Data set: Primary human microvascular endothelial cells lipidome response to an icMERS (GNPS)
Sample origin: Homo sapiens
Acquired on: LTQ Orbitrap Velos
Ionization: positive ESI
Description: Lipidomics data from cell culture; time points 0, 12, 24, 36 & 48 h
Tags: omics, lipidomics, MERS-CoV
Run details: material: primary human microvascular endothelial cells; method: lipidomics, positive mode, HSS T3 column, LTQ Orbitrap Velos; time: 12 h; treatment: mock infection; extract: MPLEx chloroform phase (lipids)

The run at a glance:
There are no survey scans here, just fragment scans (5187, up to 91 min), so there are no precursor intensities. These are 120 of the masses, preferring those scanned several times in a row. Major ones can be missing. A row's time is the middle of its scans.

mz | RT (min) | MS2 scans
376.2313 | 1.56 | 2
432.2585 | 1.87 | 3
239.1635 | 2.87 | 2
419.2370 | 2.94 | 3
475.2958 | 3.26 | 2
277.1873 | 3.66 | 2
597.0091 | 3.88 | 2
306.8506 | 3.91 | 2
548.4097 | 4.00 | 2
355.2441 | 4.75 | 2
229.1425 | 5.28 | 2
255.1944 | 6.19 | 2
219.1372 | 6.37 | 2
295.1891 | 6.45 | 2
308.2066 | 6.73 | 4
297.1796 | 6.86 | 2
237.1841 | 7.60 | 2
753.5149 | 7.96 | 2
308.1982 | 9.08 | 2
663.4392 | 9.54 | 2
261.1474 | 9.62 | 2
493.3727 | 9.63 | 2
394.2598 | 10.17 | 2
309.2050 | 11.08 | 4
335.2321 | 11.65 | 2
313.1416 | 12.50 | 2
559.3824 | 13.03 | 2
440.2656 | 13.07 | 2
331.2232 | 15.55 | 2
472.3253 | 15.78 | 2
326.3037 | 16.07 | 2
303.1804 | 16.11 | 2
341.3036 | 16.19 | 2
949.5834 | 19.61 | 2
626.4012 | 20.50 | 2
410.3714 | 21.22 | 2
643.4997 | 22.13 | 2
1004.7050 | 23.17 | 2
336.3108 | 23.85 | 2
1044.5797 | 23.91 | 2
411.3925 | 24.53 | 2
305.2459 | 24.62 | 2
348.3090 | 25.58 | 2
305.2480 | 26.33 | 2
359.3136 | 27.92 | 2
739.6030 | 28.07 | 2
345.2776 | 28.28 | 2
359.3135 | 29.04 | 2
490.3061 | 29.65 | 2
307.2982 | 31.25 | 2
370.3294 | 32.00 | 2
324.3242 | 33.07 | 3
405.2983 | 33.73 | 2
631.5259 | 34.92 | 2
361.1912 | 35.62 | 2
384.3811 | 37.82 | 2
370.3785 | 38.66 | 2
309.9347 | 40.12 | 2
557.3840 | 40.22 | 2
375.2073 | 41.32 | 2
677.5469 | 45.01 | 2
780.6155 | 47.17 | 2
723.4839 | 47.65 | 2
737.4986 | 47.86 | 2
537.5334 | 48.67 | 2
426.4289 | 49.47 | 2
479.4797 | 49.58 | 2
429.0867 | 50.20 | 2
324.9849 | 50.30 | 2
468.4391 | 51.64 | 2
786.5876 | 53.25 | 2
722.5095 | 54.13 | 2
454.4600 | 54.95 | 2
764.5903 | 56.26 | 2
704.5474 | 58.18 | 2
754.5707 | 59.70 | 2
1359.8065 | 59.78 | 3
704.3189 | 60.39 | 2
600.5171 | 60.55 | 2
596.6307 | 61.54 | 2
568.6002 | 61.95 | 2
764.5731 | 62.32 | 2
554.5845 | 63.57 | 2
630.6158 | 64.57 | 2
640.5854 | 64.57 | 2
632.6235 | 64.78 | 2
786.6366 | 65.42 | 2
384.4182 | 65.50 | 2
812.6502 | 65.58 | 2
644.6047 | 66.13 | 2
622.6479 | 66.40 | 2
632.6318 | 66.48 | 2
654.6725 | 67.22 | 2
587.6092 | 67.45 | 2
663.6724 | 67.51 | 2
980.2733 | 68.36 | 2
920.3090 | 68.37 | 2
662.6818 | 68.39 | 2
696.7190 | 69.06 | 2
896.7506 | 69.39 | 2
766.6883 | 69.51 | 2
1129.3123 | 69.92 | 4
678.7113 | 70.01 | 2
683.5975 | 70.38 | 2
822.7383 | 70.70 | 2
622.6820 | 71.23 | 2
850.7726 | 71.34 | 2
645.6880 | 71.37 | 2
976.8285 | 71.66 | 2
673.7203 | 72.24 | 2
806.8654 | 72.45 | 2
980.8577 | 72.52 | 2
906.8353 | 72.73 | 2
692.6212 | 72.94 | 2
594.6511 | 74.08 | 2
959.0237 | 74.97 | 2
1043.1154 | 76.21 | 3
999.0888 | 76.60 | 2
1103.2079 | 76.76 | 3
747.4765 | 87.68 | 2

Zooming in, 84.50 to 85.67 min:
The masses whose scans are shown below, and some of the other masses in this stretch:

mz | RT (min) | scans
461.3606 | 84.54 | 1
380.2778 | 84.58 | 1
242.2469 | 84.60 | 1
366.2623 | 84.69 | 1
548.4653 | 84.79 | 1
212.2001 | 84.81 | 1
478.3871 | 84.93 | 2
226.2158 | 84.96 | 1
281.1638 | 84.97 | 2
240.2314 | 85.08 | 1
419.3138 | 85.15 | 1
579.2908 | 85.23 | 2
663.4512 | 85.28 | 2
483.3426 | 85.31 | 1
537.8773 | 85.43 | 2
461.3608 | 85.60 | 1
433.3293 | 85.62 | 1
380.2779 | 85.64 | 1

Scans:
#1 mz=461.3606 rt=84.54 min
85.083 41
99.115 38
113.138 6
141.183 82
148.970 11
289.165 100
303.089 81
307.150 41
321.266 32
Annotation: Tentative composition C29H49O4+. Another ion of the same compound would help confirm this. Some main peaks are unassigned, so the spectrum may be mixed.

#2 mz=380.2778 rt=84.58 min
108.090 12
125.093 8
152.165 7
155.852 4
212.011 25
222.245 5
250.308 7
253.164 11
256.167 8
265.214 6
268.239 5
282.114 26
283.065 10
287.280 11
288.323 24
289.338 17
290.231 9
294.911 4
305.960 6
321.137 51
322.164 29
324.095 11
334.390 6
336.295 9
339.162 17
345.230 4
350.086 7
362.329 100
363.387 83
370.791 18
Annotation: Tentative composition C22H38NO4+. Some main peaks are unassigned, so the spectrum may be mixed.

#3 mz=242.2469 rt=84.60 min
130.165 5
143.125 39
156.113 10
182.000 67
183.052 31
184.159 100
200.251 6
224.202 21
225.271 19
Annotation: Tentative composition C15H32NO+. A better scan would help confirm this. Some main peaks are unassigned, so the spectrum may be mixed.

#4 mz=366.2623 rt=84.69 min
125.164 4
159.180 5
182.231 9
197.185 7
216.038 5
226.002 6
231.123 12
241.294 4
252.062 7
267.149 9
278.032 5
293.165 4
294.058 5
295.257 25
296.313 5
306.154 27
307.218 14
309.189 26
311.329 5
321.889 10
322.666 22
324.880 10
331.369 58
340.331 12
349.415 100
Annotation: Tentative composition C21H36NO4+. A better scan would help confirm this. Some main peaks are unassigned, so the spectrum may be mixed.

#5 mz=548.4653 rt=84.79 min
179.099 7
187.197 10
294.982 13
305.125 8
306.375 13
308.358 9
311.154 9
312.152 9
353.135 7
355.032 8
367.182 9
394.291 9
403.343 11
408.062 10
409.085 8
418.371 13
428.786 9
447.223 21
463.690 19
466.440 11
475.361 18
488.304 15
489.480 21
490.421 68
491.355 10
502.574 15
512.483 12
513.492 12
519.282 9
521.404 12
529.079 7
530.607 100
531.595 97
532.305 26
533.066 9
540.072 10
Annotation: Tentative composition C34H62NO4+. A better scan would help confirm this.

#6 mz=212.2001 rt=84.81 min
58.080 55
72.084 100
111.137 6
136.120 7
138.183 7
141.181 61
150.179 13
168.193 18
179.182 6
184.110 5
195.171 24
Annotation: Tentative composition C13H26NO+. Some main peaks are unassigned, so the spectrum may be mixed.

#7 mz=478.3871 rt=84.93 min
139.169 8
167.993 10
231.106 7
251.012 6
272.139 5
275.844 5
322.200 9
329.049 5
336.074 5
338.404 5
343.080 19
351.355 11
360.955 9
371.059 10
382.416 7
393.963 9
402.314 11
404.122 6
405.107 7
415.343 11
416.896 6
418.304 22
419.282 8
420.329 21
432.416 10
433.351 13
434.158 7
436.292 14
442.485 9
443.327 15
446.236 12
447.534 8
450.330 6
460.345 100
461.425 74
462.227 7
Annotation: Tentative composition C29H52NO4+. Some main peaks are unassigned, so the spectrum may be mixed.

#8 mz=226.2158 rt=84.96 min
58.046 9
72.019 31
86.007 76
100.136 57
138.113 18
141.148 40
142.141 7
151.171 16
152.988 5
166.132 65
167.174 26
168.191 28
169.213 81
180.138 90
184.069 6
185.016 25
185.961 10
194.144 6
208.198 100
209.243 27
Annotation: Tentative composition C14H28NO+. Another ion of the same compound would help confirm this. Some main peaks are unassigned, so the spectrum may be mixed.

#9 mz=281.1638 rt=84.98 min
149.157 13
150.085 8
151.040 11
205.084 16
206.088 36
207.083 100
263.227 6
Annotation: Tentative composition C18H21N2O+. A better scan would help confirm this. Some main peaks are unassigned, so the spectrum may be mixed.

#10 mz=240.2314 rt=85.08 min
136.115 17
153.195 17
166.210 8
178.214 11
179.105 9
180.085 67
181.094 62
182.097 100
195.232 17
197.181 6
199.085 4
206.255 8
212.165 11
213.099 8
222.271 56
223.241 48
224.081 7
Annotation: Tentative composition C15H30NO+. A better scan would help confirm this. Some main peaks are unassigned, so the spectrum may be mixed.

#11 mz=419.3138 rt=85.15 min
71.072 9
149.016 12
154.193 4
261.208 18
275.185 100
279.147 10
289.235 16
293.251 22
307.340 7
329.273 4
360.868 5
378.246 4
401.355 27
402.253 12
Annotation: Tentative composition C26H43O4+. A better scan would help confirm this. Some main peaks are unassigned, so the spectrum may be mixed.

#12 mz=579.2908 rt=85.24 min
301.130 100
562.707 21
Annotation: Tentative composition C32H44NaO8+. A better scan would help confirm this.

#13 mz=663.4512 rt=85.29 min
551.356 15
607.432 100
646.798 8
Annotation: The ion is C42H64O4P+. A better scan would help confirm this.

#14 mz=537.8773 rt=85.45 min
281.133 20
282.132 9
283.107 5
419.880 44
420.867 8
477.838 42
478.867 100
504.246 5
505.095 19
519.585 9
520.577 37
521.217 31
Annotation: Likely inorganic or metal-containing ion. A better scan would help confirm this.

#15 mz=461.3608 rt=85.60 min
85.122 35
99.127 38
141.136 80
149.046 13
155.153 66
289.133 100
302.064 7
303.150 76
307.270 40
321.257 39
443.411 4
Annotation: Tentative composition C29H49O4+. Another ion of the same compound would help confirm this. Some main peaks are unassigned, so the spectrum may be mixed.

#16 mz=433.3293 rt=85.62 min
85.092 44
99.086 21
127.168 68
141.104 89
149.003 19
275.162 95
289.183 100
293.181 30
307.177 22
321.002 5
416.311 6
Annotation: Tentative composition C27H45O4+. Some main peaks are unassigned, so the spectrum may be mixed.

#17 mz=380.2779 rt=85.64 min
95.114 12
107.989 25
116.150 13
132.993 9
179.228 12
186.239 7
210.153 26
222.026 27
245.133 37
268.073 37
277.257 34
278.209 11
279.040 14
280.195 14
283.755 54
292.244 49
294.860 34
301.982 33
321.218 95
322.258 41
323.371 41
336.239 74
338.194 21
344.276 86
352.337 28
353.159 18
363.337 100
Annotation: Tentative composition C22H38NO4+. Some main peaks are unassigned, so the spectrum may be mixed.

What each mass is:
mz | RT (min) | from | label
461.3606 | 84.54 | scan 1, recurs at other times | tentatively C29H49O4+ (the spectrum may be mixed) (perhaps background, or a peak's tail)
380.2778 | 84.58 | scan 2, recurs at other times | tentatively C22H38NO4+ (the spectrum may be mixed) (perhaps background, or a peak's tail)
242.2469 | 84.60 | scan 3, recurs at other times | tentatively C15H32NO+ (the spectrum may be mixed) (perhaps background, or a peak's tail)
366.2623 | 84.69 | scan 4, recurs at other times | tentatively C21H36NO4+ (the spectrum may be mixed) (perhaps background, or a peak's tail)
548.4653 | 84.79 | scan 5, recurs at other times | tentatively C34H62NO4+ (perhaps background, or a peak's tail)
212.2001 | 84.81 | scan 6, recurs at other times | tentatively C13H26NO+ (the spectrum may be mixed) (perhaps background, or a peak's tail)
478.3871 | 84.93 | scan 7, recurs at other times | tentatively C29H52NO4+ (the spectrum may be mixed) (perhaps background, or a peak's tail)
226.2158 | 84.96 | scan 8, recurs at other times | tentatively C14H28NO+ (the spectrum may be mixed) (perhaps background, or a peak's tail)
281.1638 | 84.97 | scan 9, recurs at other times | tentatively C18H21N2O+ (the spectrum may be mixed) (perhaps background, or a peak's tail)
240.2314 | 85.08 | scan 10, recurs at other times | tentatively C15H30NO+ (the spectrum may be mixed) (perhaps background, or a peak's tail)
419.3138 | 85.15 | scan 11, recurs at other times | tentatively C26H43O4+ (the spectrum may be mixed) (perhaps background, or a peak's tail)
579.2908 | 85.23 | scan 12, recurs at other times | tentatively C32H44NaO8+ (perhaps background, or a peak's tail)
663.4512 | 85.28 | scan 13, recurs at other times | probably C42H64O4P+ (perhaps background, or a peak's tail)
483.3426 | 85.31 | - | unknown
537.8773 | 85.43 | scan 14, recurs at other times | probably an inorganic or metal-containing ion (perhaps background, or a peak's tail)
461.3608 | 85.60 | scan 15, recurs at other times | tentatively C29H49O4+ (the spectrum may be mixed) (perhaps background, or a peak's tail)
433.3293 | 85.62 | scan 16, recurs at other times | tentatively C27H45O4+ (the spectrum may be mixed) (perhaps background, or a peak's tail)
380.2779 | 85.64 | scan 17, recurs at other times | tentatively C22H38NO4+ (the spectrum may be mixed) (perhaps background, or a peak's tail)